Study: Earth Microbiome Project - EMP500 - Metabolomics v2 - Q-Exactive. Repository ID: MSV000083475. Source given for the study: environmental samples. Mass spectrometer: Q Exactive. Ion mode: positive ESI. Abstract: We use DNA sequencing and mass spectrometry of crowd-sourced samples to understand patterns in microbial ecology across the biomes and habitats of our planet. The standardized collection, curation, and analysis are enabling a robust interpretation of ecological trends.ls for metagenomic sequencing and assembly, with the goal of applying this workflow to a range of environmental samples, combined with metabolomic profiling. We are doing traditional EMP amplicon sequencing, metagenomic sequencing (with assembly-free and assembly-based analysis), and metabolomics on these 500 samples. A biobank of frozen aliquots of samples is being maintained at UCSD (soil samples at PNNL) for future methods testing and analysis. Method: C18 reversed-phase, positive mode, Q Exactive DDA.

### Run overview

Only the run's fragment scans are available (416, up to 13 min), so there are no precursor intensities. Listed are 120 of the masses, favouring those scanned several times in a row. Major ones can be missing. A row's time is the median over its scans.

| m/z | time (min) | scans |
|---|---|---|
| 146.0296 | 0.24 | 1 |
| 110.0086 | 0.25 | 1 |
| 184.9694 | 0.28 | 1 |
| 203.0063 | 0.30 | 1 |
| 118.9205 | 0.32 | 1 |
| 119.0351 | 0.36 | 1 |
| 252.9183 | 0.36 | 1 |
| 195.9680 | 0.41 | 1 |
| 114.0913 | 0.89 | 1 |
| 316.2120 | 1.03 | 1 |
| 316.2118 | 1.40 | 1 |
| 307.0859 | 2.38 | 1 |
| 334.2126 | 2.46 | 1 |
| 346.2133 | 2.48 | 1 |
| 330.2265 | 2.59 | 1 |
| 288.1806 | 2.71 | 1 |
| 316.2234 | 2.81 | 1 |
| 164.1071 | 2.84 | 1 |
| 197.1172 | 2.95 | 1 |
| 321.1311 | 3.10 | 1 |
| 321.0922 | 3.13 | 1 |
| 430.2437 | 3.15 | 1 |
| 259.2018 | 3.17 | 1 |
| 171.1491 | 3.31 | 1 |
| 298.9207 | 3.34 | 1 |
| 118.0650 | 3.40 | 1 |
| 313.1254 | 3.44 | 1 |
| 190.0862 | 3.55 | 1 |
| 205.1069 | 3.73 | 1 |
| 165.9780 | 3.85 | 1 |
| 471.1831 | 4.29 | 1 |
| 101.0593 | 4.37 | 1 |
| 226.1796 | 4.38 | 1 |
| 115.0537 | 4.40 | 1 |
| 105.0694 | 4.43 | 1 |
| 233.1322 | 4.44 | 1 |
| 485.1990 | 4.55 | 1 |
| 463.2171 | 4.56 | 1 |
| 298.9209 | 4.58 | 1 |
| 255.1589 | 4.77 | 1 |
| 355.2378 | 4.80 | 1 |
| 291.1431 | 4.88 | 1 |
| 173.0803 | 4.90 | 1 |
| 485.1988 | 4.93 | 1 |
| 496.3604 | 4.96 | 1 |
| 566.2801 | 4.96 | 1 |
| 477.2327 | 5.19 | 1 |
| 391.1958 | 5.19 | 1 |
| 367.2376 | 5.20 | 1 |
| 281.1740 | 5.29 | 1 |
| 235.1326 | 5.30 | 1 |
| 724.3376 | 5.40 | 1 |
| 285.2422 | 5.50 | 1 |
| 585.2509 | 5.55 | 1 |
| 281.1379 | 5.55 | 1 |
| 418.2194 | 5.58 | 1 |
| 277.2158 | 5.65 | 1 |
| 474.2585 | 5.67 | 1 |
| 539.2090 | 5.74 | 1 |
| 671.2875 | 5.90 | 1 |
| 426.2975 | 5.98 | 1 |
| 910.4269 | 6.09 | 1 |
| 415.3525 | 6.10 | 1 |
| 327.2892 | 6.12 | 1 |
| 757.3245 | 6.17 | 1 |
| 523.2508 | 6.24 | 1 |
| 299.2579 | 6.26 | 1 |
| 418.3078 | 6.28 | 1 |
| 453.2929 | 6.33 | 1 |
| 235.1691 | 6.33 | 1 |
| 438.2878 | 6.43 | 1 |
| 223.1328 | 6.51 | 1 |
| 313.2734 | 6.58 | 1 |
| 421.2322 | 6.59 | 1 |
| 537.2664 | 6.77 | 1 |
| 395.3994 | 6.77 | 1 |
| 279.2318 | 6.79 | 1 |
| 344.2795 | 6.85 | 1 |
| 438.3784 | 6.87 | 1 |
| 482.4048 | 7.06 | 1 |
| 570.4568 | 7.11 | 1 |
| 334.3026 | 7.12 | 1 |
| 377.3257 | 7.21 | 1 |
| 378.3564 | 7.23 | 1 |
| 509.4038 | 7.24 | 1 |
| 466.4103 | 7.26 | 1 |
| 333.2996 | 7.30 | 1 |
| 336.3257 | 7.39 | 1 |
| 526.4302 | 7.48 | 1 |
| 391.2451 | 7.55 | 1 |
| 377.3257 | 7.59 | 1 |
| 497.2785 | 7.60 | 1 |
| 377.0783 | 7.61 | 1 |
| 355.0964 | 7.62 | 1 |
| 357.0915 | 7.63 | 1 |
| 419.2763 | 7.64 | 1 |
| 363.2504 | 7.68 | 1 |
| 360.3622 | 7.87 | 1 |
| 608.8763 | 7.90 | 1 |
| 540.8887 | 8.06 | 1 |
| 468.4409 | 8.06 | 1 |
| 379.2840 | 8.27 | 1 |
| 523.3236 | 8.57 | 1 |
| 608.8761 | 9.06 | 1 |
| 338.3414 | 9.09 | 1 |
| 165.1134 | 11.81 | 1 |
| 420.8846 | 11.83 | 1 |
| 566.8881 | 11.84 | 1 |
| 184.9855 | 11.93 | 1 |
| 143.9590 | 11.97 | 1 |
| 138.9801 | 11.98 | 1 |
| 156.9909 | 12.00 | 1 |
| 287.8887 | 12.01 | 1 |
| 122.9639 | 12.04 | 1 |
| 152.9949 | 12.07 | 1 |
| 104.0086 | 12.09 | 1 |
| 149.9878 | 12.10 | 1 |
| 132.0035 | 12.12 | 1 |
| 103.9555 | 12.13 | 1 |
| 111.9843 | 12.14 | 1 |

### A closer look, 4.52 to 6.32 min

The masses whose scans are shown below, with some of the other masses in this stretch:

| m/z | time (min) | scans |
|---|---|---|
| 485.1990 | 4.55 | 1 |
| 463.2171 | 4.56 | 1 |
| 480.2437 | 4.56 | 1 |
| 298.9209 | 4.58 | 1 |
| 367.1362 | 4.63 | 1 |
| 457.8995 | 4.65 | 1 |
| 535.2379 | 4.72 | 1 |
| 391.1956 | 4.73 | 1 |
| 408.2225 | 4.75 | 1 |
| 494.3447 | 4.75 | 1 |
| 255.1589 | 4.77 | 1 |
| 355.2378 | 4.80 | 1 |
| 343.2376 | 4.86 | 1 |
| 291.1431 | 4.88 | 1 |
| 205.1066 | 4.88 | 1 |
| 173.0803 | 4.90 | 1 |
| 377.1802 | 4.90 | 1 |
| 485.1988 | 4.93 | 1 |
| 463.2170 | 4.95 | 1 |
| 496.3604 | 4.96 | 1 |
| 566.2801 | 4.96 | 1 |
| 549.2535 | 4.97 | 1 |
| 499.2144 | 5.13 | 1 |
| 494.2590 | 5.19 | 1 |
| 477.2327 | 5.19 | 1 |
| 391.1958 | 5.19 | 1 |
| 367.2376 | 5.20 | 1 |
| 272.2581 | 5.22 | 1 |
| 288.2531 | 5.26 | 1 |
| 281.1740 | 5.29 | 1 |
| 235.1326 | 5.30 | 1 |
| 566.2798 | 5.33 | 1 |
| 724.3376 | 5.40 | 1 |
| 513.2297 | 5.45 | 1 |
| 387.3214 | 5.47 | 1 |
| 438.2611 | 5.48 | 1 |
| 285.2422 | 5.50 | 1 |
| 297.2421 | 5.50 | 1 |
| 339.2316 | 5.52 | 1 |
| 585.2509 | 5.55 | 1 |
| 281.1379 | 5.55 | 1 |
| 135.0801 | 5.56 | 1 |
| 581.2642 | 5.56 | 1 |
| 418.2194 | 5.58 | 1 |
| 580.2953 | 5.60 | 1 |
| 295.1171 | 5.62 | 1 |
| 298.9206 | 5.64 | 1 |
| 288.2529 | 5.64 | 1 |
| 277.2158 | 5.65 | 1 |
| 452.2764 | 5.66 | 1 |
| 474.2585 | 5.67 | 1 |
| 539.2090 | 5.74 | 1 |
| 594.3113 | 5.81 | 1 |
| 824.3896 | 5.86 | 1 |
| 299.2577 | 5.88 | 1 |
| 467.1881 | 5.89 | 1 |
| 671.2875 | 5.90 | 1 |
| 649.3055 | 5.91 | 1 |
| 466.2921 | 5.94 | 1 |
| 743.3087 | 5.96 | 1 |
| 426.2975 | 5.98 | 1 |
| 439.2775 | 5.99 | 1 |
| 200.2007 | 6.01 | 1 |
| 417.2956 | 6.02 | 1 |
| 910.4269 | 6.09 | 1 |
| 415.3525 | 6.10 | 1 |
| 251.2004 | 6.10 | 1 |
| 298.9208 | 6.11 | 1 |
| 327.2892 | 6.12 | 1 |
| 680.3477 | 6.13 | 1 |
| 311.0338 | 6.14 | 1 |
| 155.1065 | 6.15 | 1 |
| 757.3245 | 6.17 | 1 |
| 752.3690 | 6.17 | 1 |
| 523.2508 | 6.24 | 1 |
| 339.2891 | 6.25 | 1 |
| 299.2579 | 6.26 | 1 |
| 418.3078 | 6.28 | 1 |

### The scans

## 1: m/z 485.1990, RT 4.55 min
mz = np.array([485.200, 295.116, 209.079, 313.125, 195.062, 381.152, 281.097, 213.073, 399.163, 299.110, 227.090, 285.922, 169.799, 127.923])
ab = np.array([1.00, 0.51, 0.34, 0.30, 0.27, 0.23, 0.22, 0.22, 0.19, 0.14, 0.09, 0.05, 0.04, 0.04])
Likely formula C21H34O11 ([M+Na]+, ion C21H34NaO11+).
Annotated peaks: m/z 195.062 C8H12NaO4+; m/z 209.079 C9H14NaO4+; m/z 213.073 C8H14NaO5+; m/z 227.090 C9H16NaO5+; m/z 295.116 C13H20NaO6+; m/z 299.110 C12H20NaO7+; m/z 313.125 C13H22NaO7+; m/z 381.152 C17H26NaO8+; m/z 399.163 C17H28NaO9+; m/z 485.200 precursor
Ranked candidates for C21H34O11 [M+Na]+: COC(=O)CC(C)OC(=O)CC(C)OC(=O)CC(C)OC(=O)CC(C)OC(=O)CC(C)O (in silico) (20%); other (80%)

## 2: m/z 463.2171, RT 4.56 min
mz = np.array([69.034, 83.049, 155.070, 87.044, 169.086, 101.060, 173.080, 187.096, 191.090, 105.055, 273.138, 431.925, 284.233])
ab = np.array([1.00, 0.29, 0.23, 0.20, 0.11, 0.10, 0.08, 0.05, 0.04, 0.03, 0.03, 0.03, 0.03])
Appears at about the same time as scan 1, and together they fit one molecule, C21H34O11, as [M+Na]+ there and [M+H]+ here. The ion is then C21H35O11+.
Annotated peaks: m/z 69.034 C4H5O+; m/z 83.049 C5H7O+; m/z 87.044 C4H7O2+; m/z 101.060 C5H9O2+; m/z 155.070 C8H11O3+; m/z 169.086 C9H13O3+; m/z 173.080 C8H13O4+; m/z 187.096 C9H15O4+

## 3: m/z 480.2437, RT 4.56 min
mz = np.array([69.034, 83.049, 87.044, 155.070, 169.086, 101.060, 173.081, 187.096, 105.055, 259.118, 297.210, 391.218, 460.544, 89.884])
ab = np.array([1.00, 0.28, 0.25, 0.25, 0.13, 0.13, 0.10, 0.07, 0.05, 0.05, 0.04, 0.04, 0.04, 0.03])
Elutes with scan 1, and together they fit one molecule, C21H34O11, as [M+Na]+ there and [M+NH4]+ here. That would make the ion C21H38NO11+.
Annotated peaks: m/z 69.034 C4H5O+; m/z 83.049 C5H7O+; m/z 87.044 C4H7O2+; m/z 101.060 C5H9O2+; m/z 105.055 C4H9O3+; m/z 155.070 C8H11O3+; m/z 169.086 C9H13O3+; m/z 173.081 C8H13O4+; m/z 187.096 C9H15O4+; m/z 259.118 C12H19O6+

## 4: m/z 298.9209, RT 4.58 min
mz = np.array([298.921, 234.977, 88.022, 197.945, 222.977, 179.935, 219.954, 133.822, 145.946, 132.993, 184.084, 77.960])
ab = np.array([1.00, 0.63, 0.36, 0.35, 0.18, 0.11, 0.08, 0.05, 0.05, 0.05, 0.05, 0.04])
Reads as inorganic or metal-containing ion.

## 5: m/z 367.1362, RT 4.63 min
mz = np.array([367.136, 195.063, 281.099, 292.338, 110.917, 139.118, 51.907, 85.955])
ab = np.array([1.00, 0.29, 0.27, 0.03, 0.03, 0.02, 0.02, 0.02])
Ion formula C16H24NaO8+; adduct and structure open.
Annotated peaks: m/z 195.063 C8H12NaO4+; m/z 281.099 C12H18NaO6+; m/z 367.136 precursor

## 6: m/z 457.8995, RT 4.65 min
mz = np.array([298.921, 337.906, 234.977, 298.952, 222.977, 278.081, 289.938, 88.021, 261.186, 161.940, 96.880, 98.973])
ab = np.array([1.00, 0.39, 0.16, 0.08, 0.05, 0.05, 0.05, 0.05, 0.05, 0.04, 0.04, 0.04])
Reads as inorganic or metal-containing ion.

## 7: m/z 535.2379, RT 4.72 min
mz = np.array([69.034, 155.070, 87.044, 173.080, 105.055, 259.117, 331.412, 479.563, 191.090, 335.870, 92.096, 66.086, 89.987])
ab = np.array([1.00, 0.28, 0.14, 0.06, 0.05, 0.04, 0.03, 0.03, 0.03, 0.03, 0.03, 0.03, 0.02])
[M+H]+ of C24H38O13, probably CC(O)CC(=O)OC(C)CC(=O)OC(C)CC(=O)OC(C)CC(=O)OC(C)CC(=O)OC(C)CC(=O)O.
Annotated peaks: m/z 69.034 C4H5O+; m/z 87.044 C4H7O2+; m/z 105.055 C4H9O3+; m/z 155.070 C8H11O3+; m/z 173.080 C8H13O4+
Ranked candidates for C24H38O13 [M+H]+: CC(O)CC(=O)OC(C)CC(=O)OC(C)CC(=O)OC(C)CC(=O)OC(C)CC(=O)OC(C)CC(=O)O (73%); other (27%)

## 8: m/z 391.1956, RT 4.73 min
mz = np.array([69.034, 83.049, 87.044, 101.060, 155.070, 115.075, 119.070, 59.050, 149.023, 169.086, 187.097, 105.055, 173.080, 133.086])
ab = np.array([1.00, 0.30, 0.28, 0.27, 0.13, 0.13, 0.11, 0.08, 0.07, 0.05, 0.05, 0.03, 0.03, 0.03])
Likely formula C18H30O9 ([M+H]+, ion C18H31O9+). Class: Carboxylic acids and derivatives.
Annotated peaks: m/z 59.050 C3H7O+; m/z 69.034 C4H5O+; m/z 83.049 C5H7O+; m/z 87.044 C4H7O2+; m/z 101.060 C5H9O2+; m/z 115.075 C6H11O2+; m/z 119.070 C5H11O3+; m/z 149.023 C8H5O3+; m/z 155.070 C8H11O3+; m/z 169.086 C9H13O3+; m/z 187.097 C9H15O4+

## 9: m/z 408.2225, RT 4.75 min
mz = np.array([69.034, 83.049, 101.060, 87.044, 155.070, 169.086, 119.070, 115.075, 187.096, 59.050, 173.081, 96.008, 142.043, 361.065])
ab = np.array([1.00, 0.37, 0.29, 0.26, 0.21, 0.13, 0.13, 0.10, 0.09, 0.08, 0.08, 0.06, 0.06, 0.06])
Elutes with scan 8, and together they fit one molecule, C18H30O9, as [M+H]+ there and [M+NH4]+ here. So this ion is probably C18H34NO9+.
Annotated peaks: m/z 59.050 C3H7O+; m/z 69.034 C4H5O+; m/z 83.049 C5H7O+; m/z 87.044 C4H7O2+; m/z 101.060 C5H9O2+; m/z 115.075 C6H11O2+; m/z 119.070 C5H11O3+; m/z 155.070 C8H11O3+; m/z 169.086 C9H13O3+; m/z 173.081 C8H13O4+; m/z 187.096 C9H15O4+

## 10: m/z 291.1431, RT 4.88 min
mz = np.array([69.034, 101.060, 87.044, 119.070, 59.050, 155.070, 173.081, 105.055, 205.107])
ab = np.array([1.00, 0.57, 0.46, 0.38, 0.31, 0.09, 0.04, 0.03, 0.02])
Likely formula C13H22O7 ([M+H]+, ion C13H23O7+).
Annotated peaks: m/z 59.050 C3H7O+; m/z 69.034 C4H5O+; m/z 87.044 C4H7O2+; m/z 101.060 C5H9O2+; m/z 119.070 C5H11O3+; m/z 155.070 C8H11O3+; m/z 173.081 C8H13O4+
Ranked candidates for C13H22O7 [M+H]+: COC(=O)CC(C)OC(=O)CC(C)OC(=O)CC(C)O (33%); 3-[3-(4-hydroxybutanoyloxy)pentanoyloxy]butanoic acid, CCC(CC(=O)OC(C)CC(=O)O)OC(=O)CCCO (4%); other (63%)

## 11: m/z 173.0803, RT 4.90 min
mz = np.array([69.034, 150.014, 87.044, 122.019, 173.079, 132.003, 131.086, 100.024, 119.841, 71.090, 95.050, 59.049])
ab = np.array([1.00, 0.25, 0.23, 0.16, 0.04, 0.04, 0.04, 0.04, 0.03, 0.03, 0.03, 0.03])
Ion formula C8H13O4+; adduct and structure open.
Annotated peaks: m/z 69.034 C4H5O+; m/z 87.044 C4H7O2+; m/z 173.079 precursor

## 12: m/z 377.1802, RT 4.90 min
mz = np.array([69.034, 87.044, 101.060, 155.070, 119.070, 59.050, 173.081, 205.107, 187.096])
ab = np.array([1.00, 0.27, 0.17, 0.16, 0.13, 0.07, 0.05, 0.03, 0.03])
Ion formula C17H29O9+; adduct and structure open. Class: Carboxylic acids and derivatives.
Annotated peaks: m/z 59.050 C3H7O+; m/z 69.034 C4H5O+; m/z 87.044 C4H7O2+; m/z 101.060 C5H9O2+; m/z 119.070 C5H11O3+; m/z 155.070 C8H11O3+; m/z 173.081 C8H13O4+

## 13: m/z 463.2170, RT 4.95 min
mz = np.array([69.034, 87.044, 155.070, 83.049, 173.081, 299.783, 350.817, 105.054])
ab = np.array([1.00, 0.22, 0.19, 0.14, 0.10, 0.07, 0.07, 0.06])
Likely formula C21H34O11 ([M+H]+, ion C21H35O11+).
Annotated peaks: m/z 69.034 C4H5O+; m/z 83.049 C5H7O+; m/z 87.044 C4H7O2+; m/z 105.054 C4H9O3+; m/z 155.070 C8H11O3+; m/z 173.081 C8H13O4+
Ranked candidates for C21H34O11 [M+H]+: COC(=O)CC(C)OC(=O)CC(C)OC(=O)CC(C)OC(=O)CC(C)OC(=O)CC(C)O (in silico) (19%); other (81%)

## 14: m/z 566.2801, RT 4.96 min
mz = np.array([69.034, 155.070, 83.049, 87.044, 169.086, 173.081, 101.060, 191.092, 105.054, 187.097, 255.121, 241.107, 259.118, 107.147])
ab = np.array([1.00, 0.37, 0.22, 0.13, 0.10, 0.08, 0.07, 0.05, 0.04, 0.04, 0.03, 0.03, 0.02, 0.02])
Likely formula C25H40O13 ([M+NH4]+, ion C25H44NO13+). Class: Carboxylic acids and derivatives.
Annotated peaks: m/z 69.034 C4H5O+; m/z 83.049 C5H7O+; m/z 87.044 C4H7O2+; m/z 101.060 C5H9O2+; m/z 155.070 C8H11O3+; m/z 169.086 C9H13O3+; m/z 173.081 C8H13O4+; m/z 191.092 C8H15O5+
Ranked candidates for C25H40O13 [M+NH4]+: COC(=O)CC(C)OC(=O)CC(C)OC(=O)CC(C)OC(=O)CC(C)OC(=O)CC(C)OC(=O)CC(C)O (in silico) (20%); other (80%)

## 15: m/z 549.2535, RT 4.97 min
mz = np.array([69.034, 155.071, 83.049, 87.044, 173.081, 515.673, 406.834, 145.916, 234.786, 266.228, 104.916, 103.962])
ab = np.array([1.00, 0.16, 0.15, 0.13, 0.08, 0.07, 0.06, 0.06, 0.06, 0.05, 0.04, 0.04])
Appears at about the same time as scan 14, and together they fit one molecule, C25H40O13, as [M+NH4]+ there and [M+H]+ here. The ion is then C25H41O13+.
Annotated peaks: m/z 69.034 C4H5O+; m/z 83.049 C5H7O+; m/z 87.044 C4H7O2+; m/z 155.071 C8H11O3+; m/z 173.081 C8H13O4+
Ranked candidates for C25H40O13 [M+H]+: COC(=O)CC(C)OC(=O)CC(C)OC(=O)CC(C)OC(=O)CC(C)OC(=O)CC(C)OC(=O)CC(C)O (in silico) (17%); other (83%)

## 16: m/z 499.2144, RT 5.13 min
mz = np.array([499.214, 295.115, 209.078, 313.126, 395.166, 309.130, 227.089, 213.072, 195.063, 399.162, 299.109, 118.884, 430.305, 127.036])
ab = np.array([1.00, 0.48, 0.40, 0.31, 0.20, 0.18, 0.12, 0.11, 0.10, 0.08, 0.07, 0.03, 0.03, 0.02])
Likely formula C22H36O11 ([M+Na]+, ion C22H36NaO11+).
Annotated peaks: m/z 127.036 C4H8NaO3+; m/z 195.063 C8H12NaO4+; m/z 209.078 C9H14NaO4+; m/z 227.089 C9H16NaO5+; m/z 295.115 C13H20NaO6+; m/z 309.130 C14H22NaO6+; m/z 313.126 C13H22NaO7+; m/z 395.166 C18H28NaO8+; m/z 399.162 C17H28NaO9+; m/z 499.214 precursor

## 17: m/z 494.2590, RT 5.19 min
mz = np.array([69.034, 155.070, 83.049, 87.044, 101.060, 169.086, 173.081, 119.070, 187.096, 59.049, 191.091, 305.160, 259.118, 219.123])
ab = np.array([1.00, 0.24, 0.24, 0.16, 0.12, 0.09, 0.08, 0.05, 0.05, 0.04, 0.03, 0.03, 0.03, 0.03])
Comes out with scan 16, and the two masses fit one molecule, C22H36O11, as [M+Na]+ there and [M+NH4]+ here. So this ion is probably C22H40NO11+.
Annotated peaks: m/z 59.049 C3H7O+; m/z 69.034 C4H5O+; m/z 83.049 C5H7O+; m/z 87.044 C4H7O2+; m/z 101.060 C5H9O2+; m/z 119.070 C5H11O3+; m/z 155.070 C8H11O3+; m/z 169.086 C9H13O3+; m/z 173.081 C8H13O4+; m/z 187.096 C9H15O4+

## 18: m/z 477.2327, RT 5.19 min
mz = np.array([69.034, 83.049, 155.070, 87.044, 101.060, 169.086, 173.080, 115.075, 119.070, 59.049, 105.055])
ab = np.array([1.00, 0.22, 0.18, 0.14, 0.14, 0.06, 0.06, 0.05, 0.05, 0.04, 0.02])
Comes out with scan 16, and the two masses fit one molecule, C22H36O11, as [M+Na]+ there and [M+H]+ here. So this ion is probably C22H37O11+.
Annotated peaks: m/z 69.034 C4H5O+; m/z 83.049 C5H7O+; m/z 87.044 C4H7O2+; m/z 101.060 C5H9O2+; m/z 115.075 C6H11O2+; m/z 119.070 C5H11O3+; m/z 155.070 C8H11O3+; m/z 169.086 C9H13O3+; m/z 173.080 C8H13O4+

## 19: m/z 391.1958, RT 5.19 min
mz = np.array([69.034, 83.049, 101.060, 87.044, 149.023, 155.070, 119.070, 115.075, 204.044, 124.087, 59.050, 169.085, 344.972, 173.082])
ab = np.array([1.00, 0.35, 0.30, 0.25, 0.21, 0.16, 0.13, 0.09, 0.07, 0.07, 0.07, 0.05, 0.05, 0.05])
Likely formula C18H30O9 ([M+H]+, ion C18H31O9+).
Annotated peaks: m/z 59.050 C3H7O+; m/z 69.034 C4H5O+; m/z 83.049 C5H7O+; m/z 87.044 C4H7O2+; m/z 101.060 C5H9O2+; m/z 115.075 C6H11O2+; m/z 119.070 C5H11O3+; m/z 149.023 C8H5O3+; m/z 155.070 C8H11O3+; m/z 169.085 C9H13O3+; m/z 173.082 C8H13O4+

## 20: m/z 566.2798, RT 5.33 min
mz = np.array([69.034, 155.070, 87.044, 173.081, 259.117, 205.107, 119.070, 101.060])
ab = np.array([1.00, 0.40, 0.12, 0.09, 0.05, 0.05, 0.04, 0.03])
Likely formula C25H40O13 ([M+NH4]+, ion C25H44NO13+).
Annotated peaks: m/z 69.034 C4H5O+; m/z 87.044 C4H7O2+; m/z 155.070 C8H11O3+; m/z 173.081 C8H13O4+; m/z 205.107 C9H17O5+; m/z 259.117 C12H19O6+
Ranked candidates for C25H40O13 [M+NH4]+: COC(=O)CC(C)OC(=O)CC(C)OC(=O)CC(C)OC(=O)CC(C)OC(=O)CC(C)OC(=O)CC(C)O (in silico) (20%); other (80%)

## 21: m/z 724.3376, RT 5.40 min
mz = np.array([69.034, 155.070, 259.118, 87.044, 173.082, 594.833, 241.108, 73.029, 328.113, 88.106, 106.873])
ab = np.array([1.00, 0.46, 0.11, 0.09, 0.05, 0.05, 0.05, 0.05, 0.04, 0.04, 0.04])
Likely formula C32H50O17 ([M+NH4]+, ion C32H54NO17+).
Annotated peaks: m/z 69.034 C4H5O+; m/z 73.029 C3H5O2+; m/z 87.044 C4H7O2+; m/z 155.070 C8H11O3+; m/z 173.082 C8H13O4+; m/z 241.108 C12H17O5+; m/z 259.118 C12H19O6+
Ranked candidates for C32H50O17 [M+NH4]+: CC(O)CC(=O)OC(C)CC(=O)OC(C)CC(=O)OC(C)CC(=O)OC(C)CC(=O)OC(C)CC(=O)OC(C)CC(=O)OC(C)CC(=O)O (in silico) (23%); other (77%)

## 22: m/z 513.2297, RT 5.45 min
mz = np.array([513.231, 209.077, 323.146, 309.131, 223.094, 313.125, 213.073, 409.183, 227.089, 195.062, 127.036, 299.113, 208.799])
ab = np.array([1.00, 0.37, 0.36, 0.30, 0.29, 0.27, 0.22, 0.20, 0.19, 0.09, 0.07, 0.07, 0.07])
Likely formula C23H38O11 ([M+Na]+, ion C23H38NaO11+).
Annotated peaks: m/z 127.036 C4H8NaO3+; m/z 195.062 C8H12NaO4+; m/z 213.073 C8H14NaO5+; m/z 223.094 C10H16NaO4+; m/z 227.089 C9H16NaO5+; m/z 299.113 C14H19O7+; m/z 309.131 C14H22NaO6+; m/z 313.125 C13H22NaO7+; m/z 323.146 C15H24NaO6+; m/z 409.183 C19H30NaO8+; m/z 513.231 precursor

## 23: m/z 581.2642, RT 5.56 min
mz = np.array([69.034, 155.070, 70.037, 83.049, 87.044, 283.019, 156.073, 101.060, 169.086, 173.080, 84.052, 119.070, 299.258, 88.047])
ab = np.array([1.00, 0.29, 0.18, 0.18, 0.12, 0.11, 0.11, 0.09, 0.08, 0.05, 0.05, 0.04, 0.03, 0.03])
By mass alone: 169.086 C9H13O3+, 155.070 C8H11O3+, 101.060 C5H9O2+, 87.044 C4H7O2+, 83.049 C5H7O+, 69.034 C4H5O+. No formula scored well. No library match.

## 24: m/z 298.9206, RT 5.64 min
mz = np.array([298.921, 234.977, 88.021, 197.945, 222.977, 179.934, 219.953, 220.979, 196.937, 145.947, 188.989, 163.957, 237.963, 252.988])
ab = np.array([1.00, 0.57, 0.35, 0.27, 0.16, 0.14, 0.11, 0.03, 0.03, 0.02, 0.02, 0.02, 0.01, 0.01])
Reads as inorganic or metal-containing ion.

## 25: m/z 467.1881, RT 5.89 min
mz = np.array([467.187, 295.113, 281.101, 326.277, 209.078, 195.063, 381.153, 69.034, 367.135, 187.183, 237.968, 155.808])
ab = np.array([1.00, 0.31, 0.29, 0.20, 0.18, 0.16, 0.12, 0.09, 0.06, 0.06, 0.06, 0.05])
Likely formula C21H32O10 ([M+Na]+, ion C21H32NaO10+).

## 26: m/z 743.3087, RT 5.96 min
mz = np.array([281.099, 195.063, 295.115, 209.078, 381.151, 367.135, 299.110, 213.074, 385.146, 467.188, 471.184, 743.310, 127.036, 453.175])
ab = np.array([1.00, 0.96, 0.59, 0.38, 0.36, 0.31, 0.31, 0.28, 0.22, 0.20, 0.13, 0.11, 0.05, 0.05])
Likely formula C33H52O17 ([M+Na]+, ion C33H52NaO17+).
Annotated peaks: m/z 127.036 C4H8NaO3+; m/z 195.063 C8H12NaO4+; m/z 209.078 C9H14NaO4+; m/z 213.074 C8H14NaO5+; m/z 281.099 C12H18NaO6+; m/z 295.115 C13H20NaO6+; m/z 299.110 C12H20NaO7+; m/z 367.135 C16H24NaO8+; m/z 381.151 C17H26NaO8+; m/z 385.146 C16H26NaO9+; m/z 453.175 C22H29O10+; m/z 467.188 C21H32NaO10+; m/z 471.184 C20H32NaO11+; m/z 743.310 precursor
Ranked candidates for C33H52O17 [M+Na]+: COC(=O)CC(C)OC(=O)CC(C)OC(=O)CC(C)OC(=O)CC(C)OC(=O)CC(C)OC(=O)CC(C)OC(=O)CC(C)OC(=O)CC(C)O (in silico) (16%); other (84%)

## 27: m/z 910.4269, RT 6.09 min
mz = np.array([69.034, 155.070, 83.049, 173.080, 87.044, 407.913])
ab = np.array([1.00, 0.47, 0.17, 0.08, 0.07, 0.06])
By mass alone: 155.070 C8H11O3+, 87.044 C4H7O2+, 83.049 C5H7O+, 69.034 C4H5O+. No formula scored well. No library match.

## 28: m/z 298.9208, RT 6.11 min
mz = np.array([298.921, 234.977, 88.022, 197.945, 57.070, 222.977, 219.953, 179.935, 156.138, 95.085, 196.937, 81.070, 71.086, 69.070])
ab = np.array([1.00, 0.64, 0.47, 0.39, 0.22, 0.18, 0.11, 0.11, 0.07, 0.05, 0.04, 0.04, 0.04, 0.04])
Reads as inorganic or metal-containing ion.

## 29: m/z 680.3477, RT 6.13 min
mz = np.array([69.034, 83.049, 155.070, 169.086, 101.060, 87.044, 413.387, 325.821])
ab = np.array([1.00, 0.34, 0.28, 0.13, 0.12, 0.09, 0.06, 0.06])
Likely formula C31H50O15 ([M+NH4]+, ion C31H54NO15+). Class: Carboxylic acids and derivatives.
Annotated peaks: m/z 69.034 C4H5O+; m/z 83.049 C5H7O+; m/z 87.044 C4H7O2+; m/z 101.060 C5H9O2+; m/z 155.070 C8H11O3+; m/z 169.086 C9H13O3+

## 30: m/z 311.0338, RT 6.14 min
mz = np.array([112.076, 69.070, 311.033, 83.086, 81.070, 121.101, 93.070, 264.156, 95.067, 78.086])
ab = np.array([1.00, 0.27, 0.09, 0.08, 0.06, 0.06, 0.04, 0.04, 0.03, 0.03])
By mass alone: 83.086 C6H11+, 81.070 C6H9+, 69.070 C5H9+. Candidate ion formulas, none certain: C14H13Cl2N2O2+, score 0.33. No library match.

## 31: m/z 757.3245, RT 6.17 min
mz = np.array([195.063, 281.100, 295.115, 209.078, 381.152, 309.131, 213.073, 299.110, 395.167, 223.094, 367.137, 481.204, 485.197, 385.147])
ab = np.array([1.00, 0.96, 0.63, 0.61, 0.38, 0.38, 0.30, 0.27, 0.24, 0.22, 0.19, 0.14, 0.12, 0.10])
Likely formula C34H54O17 ([M+Na]+, ion C34H54NaO17+). Class: Carboxylic acids and derivatives.
Annotated peaks: m/z 195.063 C8H12NaO4+; m/z 209.078 C9H14NaO4+; m/z 213.073 C8H14NaO5+; m/z 223.094 C10H16NaO4+; m/z 281.100 C12H18NaO6+; m/z 295.115 C13H20NaO6+; m/z 299.110 C12H20NaO7+; m/z 309.131 C14H22NaO6+; m/z 367.137 C16H24NaO8+; m/z 381.152 C17H26NaO8+; m/z 385.147 C16H26NaO9+; m/z 395.167 C18H28NaO8+; m/z 481.204 C22H34NaO10+

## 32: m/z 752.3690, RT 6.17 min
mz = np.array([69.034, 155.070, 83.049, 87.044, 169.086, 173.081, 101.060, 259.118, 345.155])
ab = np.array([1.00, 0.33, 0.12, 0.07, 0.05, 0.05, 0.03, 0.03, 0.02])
Elutes with scan 31, and together they fit one molecule, C34H54O17, as [M+Na]+ there and [M+NH4]+ here. That would make the ion C34H58NO17+.
Annotated peaks: m/z 69.034 C4H5O+; m/z 83.049 C5H7O+; m/z 87.044 C4H7O2+; m/z 155.070 C8H11O3+; m/z 169.086 C9H13O3+; m/z 173.081 C8H13O4+
Ranked candidates for C34H54O17 [M+NH4]+: CCOC(=O)CC(C)OC(=O)CC(C)OC(=O)CC(C)OC(=O)CC(C)OC(=O)CC(C)OC(=O)CC(C)OC(=O)CC(C)OC(=O)CC(C)O (in silico) (21%); other (79%)

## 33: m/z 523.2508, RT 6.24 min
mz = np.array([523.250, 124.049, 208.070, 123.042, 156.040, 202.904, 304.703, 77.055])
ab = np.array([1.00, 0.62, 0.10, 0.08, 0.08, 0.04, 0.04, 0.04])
Candidate ion formulas, none certain: C25H40NaO10+, score 0.39. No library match.

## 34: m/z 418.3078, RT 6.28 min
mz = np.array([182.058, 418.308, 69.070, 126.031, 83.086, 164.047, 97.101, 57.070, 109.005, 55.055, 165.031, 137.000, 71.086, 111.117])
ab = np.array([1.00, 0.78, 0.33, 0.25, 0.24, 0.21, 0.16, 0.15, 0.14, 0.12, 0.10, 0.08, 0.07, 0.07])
Candidate ion formulas, none certain: C22H45NO4P+, score 0.55. If right, neutral C22H44NO4P, [M+H]+. Under C22H45NO4P+: fragment formulas: 182.058 C5H13NO4P+, 165.031 C5H10O4P+, 164.047 C5H11NO3P+, 137.000 C3H6O4P+, 126.031 C2H9NO3P+, 111.117 C8H15+, 109.005 C2H6O3P+, 97.101 C7H13+, 83.086 C6H11+, 71.086 C5H11+, 69.070 C5H9+, 57.070 C4H9+, 55.055 C4H7+. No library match.

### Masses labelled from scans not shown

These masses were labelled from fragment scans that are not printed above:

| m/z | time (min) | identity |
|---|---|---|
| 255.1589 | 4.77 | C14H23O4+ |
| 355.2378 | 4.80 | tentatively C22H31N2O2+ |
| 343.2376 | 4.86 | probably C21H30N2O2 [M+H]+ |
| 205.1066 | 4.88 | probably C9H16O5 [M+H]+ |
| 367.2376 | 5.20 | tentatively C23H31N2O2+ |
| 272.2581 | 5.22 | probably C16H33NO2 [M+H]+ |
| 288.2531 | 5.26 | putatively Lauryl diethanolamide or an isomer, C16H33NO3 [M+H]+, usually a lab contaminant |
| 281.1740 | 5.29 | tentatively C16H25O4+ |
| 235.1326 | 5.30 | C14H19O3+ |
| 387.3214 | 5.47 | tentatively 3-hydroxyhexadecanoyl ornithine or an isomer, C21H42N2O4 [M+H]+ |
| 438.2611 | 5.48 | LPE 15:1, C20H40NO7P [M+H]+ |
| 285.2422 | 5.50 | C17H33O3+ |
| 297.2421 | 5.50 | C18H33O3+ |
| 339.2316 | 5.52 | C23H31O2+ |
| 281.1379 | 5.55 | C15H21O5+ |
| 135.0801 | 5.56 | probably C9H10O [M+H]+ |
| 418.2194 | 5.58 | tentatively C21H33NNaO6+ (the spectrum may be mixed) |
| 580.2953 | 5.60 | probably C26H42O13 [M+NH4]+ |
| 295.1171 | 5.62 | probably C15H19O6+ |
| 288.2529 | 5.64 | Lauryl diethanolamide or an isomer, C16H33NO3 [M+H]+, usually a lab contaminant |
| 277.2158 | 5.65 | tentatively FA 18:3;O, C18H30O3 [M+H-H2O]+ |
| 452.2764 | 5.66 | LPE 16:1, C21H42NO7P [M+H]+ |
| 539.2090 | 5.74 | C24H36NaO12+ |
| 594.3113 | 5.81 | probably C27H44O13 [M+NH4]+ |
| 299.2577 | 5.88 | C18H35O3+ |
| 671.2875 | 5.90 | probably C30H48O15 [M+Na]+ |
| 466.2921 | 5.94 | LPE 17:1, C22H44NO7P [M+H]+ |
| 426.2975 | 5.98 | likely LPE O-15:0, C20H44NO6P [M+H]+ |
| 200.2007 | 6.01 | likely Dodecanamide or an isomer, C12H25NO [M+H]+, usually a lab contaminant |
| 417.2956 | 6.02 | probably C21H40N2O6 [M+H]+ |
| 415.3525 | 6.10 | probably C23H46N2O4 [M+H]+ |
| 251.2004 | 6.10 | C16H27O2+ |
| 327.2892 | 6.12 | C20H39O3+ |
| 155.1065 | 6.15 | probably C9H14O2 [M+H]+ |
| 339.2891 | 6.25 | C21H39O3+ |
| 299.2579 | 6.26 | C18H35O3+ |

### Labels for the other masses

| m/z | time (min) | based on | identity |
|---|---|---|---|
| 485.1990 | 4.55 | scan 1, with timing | probably [M+Na]+ of the molecule that gives 463.2171 (C21H34O11) |
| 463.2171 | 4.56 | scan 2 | probably C21H34O11 [M+H]+ |
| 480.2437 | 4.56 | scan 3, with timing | probably [M+NH4]+ of the molecule that gives 463.2171 (C21H34O11) |
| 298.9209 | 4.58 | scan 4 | probably an inorganic or metal-containing ion |
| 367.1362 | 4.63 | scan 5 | C16H24NaO8+ |
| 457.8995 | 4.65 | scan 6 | probably an inorganic or metal-containing ion |
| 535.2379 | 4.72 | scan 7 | likely CC(O)CC(=O)OC(C)CC(=O)OC(C)CC(=O)OC(C)CC(=O)OC(C)CC(=O)OC(C)CC(=O)O, C24H38O13 [M+H]+, usually a lab contaminant |
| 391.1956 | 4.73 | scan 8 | probably C18H30O9 [M+H]+ |
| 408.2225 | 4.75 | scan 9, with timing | probably [M+NH4]+ of the molecule that gives 391.1956 (C18H30O9) |
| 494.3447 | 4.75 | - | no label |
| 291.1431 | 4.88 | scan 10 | probably C13H22O7 [M+H]+ |
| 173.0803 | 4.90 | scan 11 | C8H13O4+ |
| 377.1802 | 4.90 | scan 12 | C17H29O9+ |
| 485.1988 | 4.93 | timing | probably [M+Na]+ of the molecule that gives 463.2170 (C21H34O11) |
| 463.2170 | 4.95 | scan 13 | probably C21H34O11 [M+H]+ |
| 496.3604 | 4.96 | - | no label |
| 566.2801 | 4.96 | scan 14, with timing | probably [M+NH4]+ of the molecule that gives 549.2535 (C25H40O13) |
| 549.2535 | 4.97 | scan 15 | probably C25H40O13 [M+H]+ |
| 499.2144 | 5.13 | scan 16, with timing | probably [M+Na]+ of the molecule that gives 494.2590 (C22H36O11) |
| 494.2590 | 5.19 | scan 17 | probably C22H36O11 [M+NH4]+ |
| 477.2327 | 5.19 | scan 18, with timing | probably [M+H]+ of the molecule that gives 494.2590 (C22H36O11) |
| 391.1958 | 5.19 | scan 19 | probably C18H30O9 [M+H]+ |
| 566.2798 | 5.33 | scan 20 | probably C25H40O13 [M+NH4]+ |
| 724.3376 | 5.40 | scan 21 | probably C32H50O17 [M+NH4]+ |
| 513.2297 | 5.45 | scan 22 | probably C23H38O11 [M+Na]+ |
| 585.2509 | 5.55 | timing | probably [M+Na]+ of the molecule that gives 580.2953 (C26H42O13) |
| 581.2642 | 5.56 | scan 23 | no label |
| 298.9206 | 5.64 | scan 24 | probably an inorganic or metal-containing ion |
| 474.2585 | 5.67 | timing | probably [M+Na]+ of the molecule that gives 452.2764 (LPE 16:1) |
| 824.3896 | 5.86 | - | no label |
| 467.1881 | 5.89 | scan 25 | probably C21H32O10 [M+Na]+ |
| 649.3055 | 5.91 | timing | probably [M+H]+ of the molecule that gives 671.2875 (C30H48O15) |
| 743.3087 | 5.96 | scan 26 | probably C33H52O17 [M+Na]+ |
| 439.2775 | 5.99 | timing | probably [M+Na]+ of the molecule that gives 417.2956 (C21H40N2O6) |
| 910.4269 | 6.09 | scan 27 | no label |
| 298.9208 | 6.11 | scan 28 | probably an inorganic or metal-containing ion |
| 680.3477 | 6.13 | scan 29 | probably C31H50O15 [M+NH4]+ |
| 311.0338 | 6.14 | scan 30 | no label |
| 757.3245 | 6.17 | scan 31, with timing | probably [M+Na]+ of the molecule that gives 752.3690 (C34H54O17) |
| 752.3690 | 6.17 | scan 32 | probably C34H54O17 [M+NH4]+ |
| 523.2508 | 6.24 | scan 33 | no label |
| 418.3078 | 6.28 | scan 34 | no label |

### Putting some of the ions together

- At 4.56 min, 3 masses probably come from one molecule, C21H34O11: 463.2171 [M+H]+, 485.1990 [M+Na]+ and 480.2437 [M+NH4]+.
- At 4.73 min, 2 masses probably come from one molecule, C18H30O9: 391.1956 [M+H]+ and 408.2225 [M+NH4]+.
- At 4.95 min, 2 masses probably come from one molecule, C21H34O11: 463.2170 [M+H]+ and 485.1988 [M+Na]+.
- At 4.97 min, 2 masses probably come from one molecule, C25H40O13: 549.2535 [M+H]+ and 566.2801 [M+NH4]+.
- At 5.19 min, 3 masses probably come from one molecule, C22H36O11: 494.2590 [M+NH4]+, 477.2327 [M+H]+ and 499.2144 [M+Na]+.
- At 5.60 min, 2 masses probably come from one molecule, C26H42O13: 580.2953 [M+NH4]+ and 585.2509 [M+Na]+.
- At 5.66 min, 2 masses probably come from one molecule, LPE 16:1 (C21H42NO7P): 452.2764 [M+H]+ and 474.2585 [M+Na]+.
- At 5.90 min, 2 masses probably come from one molecule, C30H48O15: 671.2875 [M+Na]+ and 649.3055 [M+H]+.
- At 6.02 min, 2 masses probably come from one molecule, C21H40N2O6: 417.2956 [M+H]+ and 439.2775 [M+Na]+.
- At 6.17 min, 2 masses probably come from one molecule, C34H54O17: 752.3690 [M+NH4]+ and 757.3245 [M+Na]+.